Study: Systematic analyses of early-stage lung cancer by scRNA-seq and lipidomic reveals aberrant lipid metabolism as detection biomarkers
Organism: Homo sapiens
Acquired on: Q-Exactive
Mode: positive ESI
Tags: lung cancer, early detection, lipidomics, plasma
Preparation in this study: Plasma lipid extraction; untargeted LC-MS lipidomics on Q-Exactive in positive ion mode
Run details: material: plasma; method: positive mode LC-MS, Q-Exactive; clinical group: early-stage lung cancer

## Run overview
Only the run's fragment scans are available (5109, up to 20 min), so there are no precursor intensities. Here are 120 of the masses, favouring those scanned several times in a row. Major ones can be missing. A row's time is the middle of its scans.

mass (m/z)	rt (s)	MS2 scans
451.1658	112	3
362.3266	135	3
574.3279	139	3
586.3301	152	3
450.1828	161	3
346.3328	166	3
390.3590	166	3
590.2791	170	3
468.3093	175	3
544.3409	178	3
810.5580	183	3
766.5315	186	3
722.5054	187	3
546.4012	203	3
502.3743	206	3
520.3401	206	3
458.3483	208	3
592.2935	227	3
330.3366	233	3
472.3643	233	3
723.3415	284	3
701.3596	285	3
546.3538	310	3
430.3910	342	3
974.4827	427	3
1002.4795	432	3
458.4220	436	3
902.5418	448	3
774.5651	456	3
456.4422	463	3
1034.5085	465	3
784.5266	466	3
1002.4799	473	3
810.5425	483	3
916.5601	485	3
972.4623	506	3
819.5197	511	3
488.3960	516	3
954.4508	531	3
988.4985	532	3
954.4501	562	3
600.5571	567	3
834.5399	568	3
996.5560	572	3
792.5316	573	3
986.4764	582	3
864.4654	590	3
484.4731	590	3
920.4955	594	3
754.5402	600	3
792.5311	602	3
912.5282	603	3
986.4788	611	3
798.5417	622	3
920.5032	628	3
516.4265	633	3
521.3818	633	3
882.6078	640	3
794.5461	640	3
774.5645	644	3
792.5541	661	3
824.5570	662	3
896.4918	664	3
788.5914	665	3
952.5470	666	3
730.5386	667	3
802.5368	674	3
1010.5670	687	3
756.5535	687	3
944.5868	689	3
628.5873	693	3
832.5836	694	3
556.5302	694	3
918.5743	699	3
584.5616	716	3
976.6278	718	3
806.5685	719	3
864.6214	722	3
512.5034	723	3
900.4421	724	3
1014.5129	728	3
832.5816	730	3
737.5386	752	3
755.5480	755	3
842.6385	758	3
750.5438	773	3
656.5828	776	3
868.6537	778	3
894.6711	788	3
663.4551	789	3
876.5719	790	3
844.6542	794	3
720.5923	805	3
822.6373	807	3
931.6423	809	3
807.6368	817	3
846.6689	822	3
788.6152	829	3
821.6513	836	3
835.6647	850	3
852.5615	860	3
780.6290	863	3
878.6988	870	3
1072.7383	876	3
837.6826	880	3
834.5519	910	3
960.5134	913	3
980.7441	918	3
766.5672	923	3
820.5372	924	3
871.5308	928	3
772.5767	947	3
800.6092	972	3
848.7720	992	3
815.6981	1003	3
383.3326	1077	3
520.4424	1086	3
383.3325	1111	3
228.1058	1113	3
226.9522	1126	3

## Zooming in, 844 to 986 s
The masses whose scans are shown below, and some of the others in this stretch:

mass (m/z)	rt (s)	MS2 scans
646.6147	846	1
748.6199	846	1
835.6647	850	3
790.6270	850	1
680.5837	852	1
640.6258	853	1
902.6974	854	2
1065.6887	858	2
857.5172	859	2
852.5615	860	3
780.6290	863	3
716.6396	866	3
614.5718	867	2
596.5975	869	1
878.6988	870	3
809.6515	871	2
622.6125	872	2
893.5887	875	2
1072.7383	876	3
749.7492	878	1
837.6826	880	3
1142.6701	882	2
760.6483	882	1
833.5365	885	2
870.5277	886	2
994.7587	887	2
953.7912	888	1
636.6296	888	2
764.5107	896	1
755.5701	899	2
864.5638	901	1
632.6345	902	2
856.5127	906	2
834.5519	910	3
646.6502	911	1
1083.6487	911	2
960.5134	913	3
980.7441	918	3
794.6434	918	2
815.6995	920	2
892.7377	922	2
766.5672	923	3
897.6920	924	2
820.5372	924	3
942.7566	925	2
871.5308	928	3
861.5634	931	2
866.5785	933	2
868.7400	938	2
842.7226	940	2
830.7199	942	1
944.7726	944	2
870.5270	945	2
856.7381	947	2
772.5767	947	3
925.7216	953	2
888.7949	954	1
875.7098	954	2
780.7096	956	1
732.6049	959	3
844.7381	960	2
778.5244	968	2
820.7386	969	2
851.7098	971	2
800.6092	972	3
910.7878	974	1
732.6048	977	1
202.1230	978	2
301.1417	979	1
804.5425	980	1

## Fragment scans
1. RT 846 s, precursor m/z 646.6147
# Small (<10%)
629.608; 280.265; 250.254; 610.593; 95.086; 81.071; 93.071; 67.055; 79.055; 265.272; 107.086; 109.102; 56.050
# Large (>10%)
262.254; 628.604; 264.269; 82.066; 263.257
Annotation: Ion C42H80NO3+, likely [M+H]+ of C42H79NO3; structure open. Estimated probability 0.96.
Assigned peaks:
  628.604 C42H78NO2+ (H2O lost)
  610.593 C42H76NO+ (2 H2O lost)
  280.265 C18H34NO+
  264.269 C18H34N+
  262.254 C18H32N+
  250.254 C17H32N+
  95.086 C7H11+
  82.066 C5H8N+
  81.071 C6H9+

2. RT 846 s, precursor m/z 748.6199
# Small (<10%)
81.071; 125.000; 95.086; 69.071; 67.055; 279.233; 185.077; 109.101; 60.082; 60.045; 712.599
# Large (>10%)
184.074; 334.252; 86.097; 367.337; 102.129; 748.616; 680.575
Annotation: ether phosphatidylcholine; PC O-34:0; C42H86NO7P; [M+H]+. Sum composition; the individual chains are not resolved.
Assigned peaks:
  680.575 C41H79NO4P+
  367.337 C27H43+
  334.252 C17H37NO3P+
  279.233 C18H31O2+
  184.074 C5H15NO4P+
  125.000 C2H6O4P+
  109.101 C8H13+
  102.129 C6H16N+
  95.086 C7H11+
  86.097 C5H12N+
  81.071 C6H9+
  69.071 C5H9+
  67.055 C5H7+

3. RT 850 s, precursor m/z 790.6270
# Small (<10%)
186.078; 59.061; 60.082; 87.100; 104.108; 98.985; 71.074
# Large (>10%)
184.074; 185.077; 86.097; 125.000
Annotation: Composition C44H89NO8P+; not identified further. Estimated probability 1.00.
Assigned peaks:
  184.074 C5H15NO4P+
  125.000 C2H6O4P+
  86.097 C5H12N+
  60.082 C3H10N+

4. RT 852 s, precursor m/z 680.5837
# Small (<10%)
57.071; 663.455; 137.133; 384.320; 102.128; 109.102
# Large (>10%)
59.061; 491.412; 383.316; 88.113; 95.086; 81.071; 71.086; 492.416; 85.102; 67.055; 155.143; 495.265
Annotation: Composition C41H78NO6+; not identified further. Estimated probability 0.96.
Assigned peaks:
  491.412 C31H55O4+
  383.316 C23H43O4+
  155.143 C10H19O+
  137.133 C10H17+
  95.086 C7H11+
  85.102 C6H13+
  81.071 C6H9+
  71.086 C5H11+
  67.055 C5H7+
  57.071 C4H9+

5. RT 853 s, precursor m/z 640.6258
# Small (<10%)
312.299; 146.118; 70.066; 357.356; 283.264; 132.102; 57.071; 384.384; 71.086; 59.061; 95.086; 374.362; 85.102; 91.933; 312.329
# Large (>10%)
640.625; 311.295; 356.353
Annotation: Tentative composition C40H82NO4+. Estimated probability 0.79.
Assigned peaks:
  640.625 C40H82NO4+ precursor
  384.384 C24H50NO2+
  374.362 C22H48NO3+
  356.353 C22H46NO2+
  312.329 C20H42NO+
  311.295 C20H39O2+
  283.264 C18H35O2+
  146.118 C7H16NO2+
  132.102 C6H14NO2+
  95.086 C7H11+
  85.102 C6H13+
  71.086 C5H11+
  70.066 C4H8N+
  57.071 C4H9+

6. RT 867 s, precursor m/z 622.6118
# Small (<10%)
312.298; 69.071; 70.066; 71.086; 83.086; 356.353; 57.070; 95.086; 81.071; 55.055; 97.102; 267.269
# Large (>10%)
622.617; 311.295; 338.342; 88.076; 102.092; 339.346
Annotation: Composition C40H80NO3+; not identified further. Estimated probability 1.00. Likely class: Fatty Acyls.
Assigned peaks:
  622.617 C40H80NO3+ precursor
  356.353 C22H46NO2+
  338.342 C22H44NO+
  311.295 C20H39O2+
  267.269 C18H35O+
  102.092 C5H12NO+
  97.102 C7H13+
  95.086 C7H11+
  88.076 C4H10NO+
  83.086 C6H11+
  81.071 C6H9+
  71.086 C5H11+
  70.066 C4H8N+
  69.071 C5H9+
  57.070 C4H9+
  55.055 C4H7+

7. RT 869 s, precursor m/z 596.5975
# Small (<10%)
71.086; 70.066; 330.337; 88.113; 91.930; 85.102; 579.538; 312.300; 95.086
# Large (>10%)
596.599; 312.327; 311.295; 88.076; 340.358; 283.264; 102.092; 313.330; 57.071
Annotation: Composition C38H78NO3+; not identified further. Estimated probability 1.00.
Assigned peaks:
  596.599 C38H78NO3+ precursor
  340.358 C22H46NO+
  330.337 C20H44NO2+
  312.327 C20H42NO+
  311.295 C20H39O2+
  283.264 C18H35O2+
  95.086 C7H11+
  85.102 C6H13+
  71.086 C5H11+
  57.071 C4H9+

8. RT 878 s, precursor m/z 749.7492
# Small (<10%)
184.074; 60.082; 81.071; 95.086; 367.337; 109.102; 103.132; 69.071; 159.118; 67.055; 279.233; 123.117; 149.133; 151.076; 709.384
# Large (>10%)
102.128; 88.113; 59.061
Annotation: By mass alone: 102.128 C6H16N+, 88.113 C5H14N+, 81.071 C6H9+, 60.082 C3H10N+, 59.061 C2H7N2+. Ranked ion formulas (unconfirmed): C48H97N2O3+, score 0.12.

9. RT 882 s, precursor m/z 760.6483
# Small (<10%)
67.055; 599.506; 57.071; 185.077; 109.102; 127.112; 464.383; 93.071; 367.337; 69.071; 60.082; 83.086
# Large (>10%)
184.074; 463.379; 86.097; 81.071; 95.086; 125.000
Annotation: Formula only (level 4): ion C47H86NO6+; adduct uncertain.
Assigned peaks:
  599.506 C39H67O4+
  463.379 C29H51O4+
  367.337 C27H43+
  127.112 C8H15O+
  109.102 C8H13+
  95.086 C7H11+
  93.071 C7H9+
  86.097 C5H12N+
  81.071 C6H9+
  67.055 C5H7+
  57.071 C4H9+

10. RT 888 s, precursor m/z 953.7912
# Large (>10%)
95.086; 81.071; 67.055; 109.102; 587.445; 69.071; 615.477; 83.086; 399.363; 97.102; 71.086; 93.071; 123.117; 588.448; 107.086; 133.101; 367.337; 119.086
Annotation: Composition C59H105N2O7+; not identified further. This ion alone may not settle the call. Estimated probability 0.90.
Assigned peaks:
  615.477 C37H63N2O5+
  587.445 C35H59N2O5+
  133.101 C10H13+
  123.117 C9H15+
  119.086 C9H11+
  109.102 C8H13+
  107.086 C8H11+
  97.102 C7H13+
  95.086 C7H11+
  93.071 C7H9+
  83.086 C6H11+
  81.071 C6H9+
  71.086 C5H11+
  69.071 C5H9+
  67.055 C5H7+

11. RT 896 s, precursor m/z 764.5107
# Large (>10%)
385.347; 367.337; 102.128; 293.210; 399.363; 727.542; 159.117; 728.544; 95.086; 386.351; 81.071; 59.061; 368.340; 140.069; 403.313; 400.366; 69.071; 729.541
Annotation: By mass alone: 102.128 C6H16N+, 95.086 C7H11+, 81.071 C6H9+, 69.071 C5H9+, 59.061 C2H7N2+.

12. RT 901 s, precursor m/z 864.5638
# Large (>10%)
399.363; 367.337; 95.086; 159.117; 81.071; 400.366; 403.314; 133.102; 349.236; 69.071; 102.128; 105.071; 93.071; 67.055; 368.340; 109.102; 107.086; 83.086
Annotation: By mass alone: 109.102 C8H13+, 107.086 C8H11+, 105.071 C8H9+, 102.128 C6H16N+, 95.086 C7H11+, 93.071 C7H9+, 83.086 C6H11+, 81.071 C6H9+, 69.071 C5H9+, 67.055 C5H7+.

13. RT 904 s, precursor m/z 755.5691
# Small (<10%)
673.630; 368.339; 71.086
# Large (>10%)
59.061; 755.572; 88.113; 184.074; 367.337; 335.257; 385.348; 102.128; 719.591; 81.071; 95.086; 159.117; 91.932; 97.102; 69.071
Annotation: By mass alone: 102.128 C6H16N+, 97.102 C7H13+, 95.086 C7H11+, 88.113 C5H14N+, 81.071 C6H9+, 71.086 C5H11+, 69.071 C5H9+, 59.061 C2H7N2+.

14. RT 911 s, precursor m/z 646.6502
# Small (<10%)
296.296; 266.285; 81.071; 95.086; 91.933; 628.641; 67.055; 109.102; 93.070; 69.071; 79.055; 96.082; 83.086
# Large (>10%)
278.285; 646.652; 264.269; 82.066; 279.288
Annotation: Ion C43H84NO2+, likely [M+H-H2O]+ of C43H85NO3; structure open. Estimated probability 0.98. Likely class: Sphingolipids.
Assigned peaks:
  646.652 C43H84NO2+ precursor
  628.641 C43H82NO+ (H2O lost)
  296.296 C19H38NO+
  278.285 C19H36N+
  266.285 C18H36N+
  264.269 C18H34N+
  95.086 C7H11+
  82.066 C5H8N+
  81.071 C6H9+

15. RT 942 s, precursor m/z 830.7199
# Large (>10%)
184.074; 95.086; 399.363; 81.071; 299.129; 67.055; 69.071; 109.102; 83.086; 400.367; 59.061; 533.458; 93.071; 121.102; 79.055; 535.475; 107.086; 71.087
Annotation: Formula only (level 4): ion C52H96NO6+; adduct uncertain.
Assigned peaks:
  535.475 C34H63O4+
  533.458 C34H61O4+
  399.363 C28H47O+
  299.129 C18H19O4+
  121.102 C9H13+
  109.102 C8H13+
  107.086 C8H11+
  95.086 C7H11+
  93.071 C7H9+
  83.086 C6H11+
  81.071 C6H9+
  79.055 C6H7+
  71.087 C5H11+
  69.071 C5H9+
  67.055 C5H7+

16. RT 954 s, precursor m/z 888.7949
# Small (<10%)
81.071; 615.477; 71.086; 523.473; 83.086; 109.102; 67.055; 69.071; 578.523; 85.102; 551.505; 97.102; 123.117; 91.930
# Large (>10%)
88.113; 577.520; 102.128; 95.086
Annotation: Tentative composition C56H106NO6+. Estimated probability 0.68.
Assigned peaks:
  577.520 C37H69O4+
  523.473 C33H63O4+
  109.102 C8H13+
  95.086 C7H11+
  85.102 C6H13+
  83.086 C6H11+
  81.071 C6H9+
  71.086 C5H11+
  69.071 C5H9+
  67.055 C5H7+

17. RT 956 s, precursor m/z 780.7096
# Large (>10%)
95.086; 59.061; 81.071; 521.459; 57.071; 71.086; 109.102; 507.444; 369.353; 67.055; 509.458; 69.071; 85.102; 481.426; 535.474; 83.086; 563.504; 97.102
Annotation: Composition C48H94NO6+; not identified further. Estimated probability 1.00. Likely class: Glycerolipids.
Assigned peaks:
  563.504 C36H67O4+
  535.474 C34H63O4+
  521.459 C33H61O4+
  509.458 C32H61O4+
  507.444 C32H59O4+
  481.426 C30H57O4+
  369.353 C27H45+
  109.102 C8H13+
  97.102 C7H13+
  95.086 C7H11+
  85.102 C6H13+
  83.086 C6H11+
  81.071 C6H9+
  71.086 C5H11+
  69.071 C5H9+
  67.055 C5H7+
  57.071 C4H9+

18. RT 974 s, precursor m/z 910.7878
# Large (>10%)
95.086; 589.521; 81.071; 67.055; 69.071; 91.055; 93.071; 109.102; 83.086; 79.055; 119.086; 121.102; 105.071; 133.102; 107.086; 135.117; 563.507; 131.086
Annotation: Composition C58H104NO6+; not identified further. Estimated probability 0.95. Likely class: Glycerolipids.
Assigned peaks:
  589.521 C38H69O4+
  563.507 C36H67O4+
  135.117 C10H15+
  133.102 C10H13+
  131.086 C10H11+
  121.102 C9H13+
  119.086 C9H11+
  109.102 C8H13+
  107.086 C8H11+
  105.071 C8H9+
  95.086 C7H11+
  93.071 C7H9+
  91.055 C7H7+
  83.086 C6H11+
  81.071 C6H9+
  79.055 C6H7+
  69.071 C5H9+
  67.055 C5H7+

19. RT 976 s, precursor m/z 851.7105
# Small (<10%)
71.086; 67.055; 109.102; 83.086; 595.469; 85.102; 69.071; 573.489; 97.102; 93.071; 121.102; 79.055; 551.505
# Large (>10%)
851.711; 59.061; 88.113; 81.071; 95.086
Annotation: Tentative composition C53H96NaO6+. Estimated probability 0.88. Likely class: Glycerolipids.
Assigned peaks:
  851.711 C53H96NaO6+ precursor
  595.469 C37H64NaO4+
  121.102 C9H13+
  109.102 C8H13+
  97.102 C7H13+
  95.086 C7H11+
  93.071 C7H9+
  85.102 C6H13+
  83.086 C6H11+
  81.071 C6H9+
  79.055 C6H7+
  71.086 C5H11+
  69.071 C5H9+
  67.055 C5H7+

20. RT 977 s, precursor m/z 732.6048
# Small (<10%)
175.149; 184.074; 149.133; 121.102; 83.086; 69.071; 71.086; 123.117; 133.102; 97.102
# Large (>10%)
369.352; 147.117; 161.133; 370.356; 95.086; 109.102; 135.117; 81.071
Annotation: By mass alone: 123.117 C9H15+, 121.102 C9H13+, 109.102 C8H13+, 97.102 C7H13+, 95.086 C7H11+, 83.086 C6H11+, 81.071 C6H9+, 71.086 C5H11+, 69.071 C5H9+.

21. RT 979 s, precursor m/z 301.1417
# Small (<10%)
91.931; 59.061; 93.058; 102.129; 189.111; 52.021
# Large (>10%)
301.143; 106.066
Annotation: By mass alone: 106.066 C7H8N+, 102.129 C6H16N+, 59.061 C2H7N2+.

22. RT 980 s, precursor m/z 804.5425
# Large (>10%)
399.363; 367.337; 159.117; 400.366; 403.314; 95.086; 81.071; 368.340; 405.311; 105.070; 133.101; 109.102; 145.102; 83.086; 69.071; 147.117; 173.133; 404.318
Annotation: By mass alone: 109.102 C8H13+, 105.070 C8H9+, 95.086 C7H11+, 83.086 C6H11+, 81.071 C6H9+, 69.071 C5H9+.

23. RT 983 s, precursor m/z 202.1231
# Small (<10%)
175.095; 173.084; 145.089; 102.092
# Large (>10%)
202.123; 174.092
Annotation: Tentatively 6-ethoxy-2,4-dimethylquinoline, CCOc1ccc2nc(C)cc(C)c2c1 (C13H15NO, [M+H]+). Estimated probability 0.67.
Chance of each structure for C13H15NO [M+H]+:
  6-ethoxy-2,4-dimethylquinoline, CCOc1ccc2nc(C)cc(C)c2c1, p=67%
  not listed, p=33%
Assigned peaks:
  202.123 C13H16NO+ precursor
  174.092 C11H12NO+ (C2H4 lost)

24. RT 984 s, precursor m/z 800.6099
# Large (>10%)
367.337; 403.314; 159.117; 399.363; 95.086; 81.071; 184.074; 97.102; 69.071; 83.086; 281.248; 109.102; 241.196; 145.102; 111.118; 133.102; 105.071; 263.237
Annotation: By mass alone: 133.102 C10H13+, 111.118 C8H15+, 109.102 C8H13+, 105.071 C8H9+, 97.102 C7H13+, 95.086 C7H11+, 83.086 C6H11+, 81.071 C6H9+, 69.071 C5H9+.

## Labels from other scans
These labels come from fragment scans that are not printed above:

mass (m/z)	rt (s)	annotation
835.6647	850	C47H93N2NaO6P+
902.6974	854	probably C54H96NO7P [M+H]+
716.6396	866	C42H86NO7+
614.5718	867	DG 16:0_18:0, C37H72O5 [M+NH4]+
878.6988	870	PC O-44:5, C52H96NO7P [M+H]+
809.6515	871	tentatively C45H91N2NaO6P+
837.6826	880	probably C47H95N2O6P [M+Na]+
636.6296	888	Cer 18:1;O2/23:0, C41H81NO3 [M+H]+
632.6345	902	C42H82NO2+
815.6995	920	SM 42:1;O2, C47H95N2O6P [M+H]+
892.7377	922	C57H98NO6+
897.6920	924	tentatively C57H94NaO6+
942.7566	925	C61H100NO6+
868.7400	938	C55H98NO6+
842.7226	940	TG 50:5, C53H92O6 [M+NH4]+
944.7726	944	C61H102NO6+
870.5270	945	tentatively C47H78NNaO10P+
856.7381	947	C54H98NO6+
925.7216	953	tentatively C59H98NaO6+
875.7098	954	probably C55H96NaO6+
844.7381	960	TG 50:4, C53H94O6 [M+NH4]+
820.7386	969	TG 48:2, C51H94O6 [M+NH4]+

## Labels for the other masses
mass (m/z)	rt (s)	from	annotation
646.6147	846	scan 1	probably C42H79NO3 [M+H]+
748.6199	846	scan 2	PC O-34:0, C42H86NO7P [M+H]+
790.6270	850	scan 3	C44H89NO8P+
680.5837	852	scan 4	C41H78NO6+
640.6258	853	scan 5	tentatively C40H82NO4+
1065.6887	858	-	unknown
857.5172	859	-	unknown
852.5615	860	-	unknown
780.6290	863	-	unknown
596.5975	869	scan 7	C38H78NO3+
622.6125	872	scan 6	C40H80NO3+
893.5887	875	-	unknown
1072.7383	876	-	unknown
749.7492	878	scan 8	unknown
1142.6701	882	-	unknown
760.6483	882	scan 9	C47H86NO6+
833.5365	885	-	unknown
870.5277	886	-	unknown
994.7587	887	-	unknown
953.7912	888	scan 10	probably C59H105N2O7+
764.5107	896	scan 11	unknown
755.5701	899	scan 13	unknown
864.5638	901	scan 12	unknown
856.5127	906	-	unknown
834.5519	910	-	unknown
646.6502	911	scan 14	probably C43H85NO3 [M+H-H2O]+
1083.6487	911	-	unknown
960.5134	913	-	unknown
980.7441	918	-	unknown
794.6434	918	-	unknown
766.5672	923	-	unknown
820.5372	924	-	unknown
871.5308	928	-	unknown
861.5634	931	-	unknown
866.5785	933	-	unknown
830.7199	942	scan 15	C52H96NO6+
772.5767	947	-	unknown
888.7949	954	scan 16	tentatively C56H106NO6+
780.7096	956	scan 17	C48H94NO6+
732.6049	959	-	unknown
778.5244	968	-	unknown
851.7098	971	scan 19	tentatively C53H96NaO6+
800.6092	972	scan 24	unknown
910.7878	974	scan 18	C58H104NO6+
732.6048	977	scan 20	unknown
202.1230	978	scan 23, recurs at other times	tentatively 6-ethoxy-2,4-dimethylquinoline, C13H15NO [M+H]+ (perhaps background, or a peak's tail)
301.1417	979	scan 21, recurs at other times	unknown (perhaps background, or a peak's tail)
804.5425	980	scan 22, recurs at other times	unknown (perhaps background, or a peak's tail)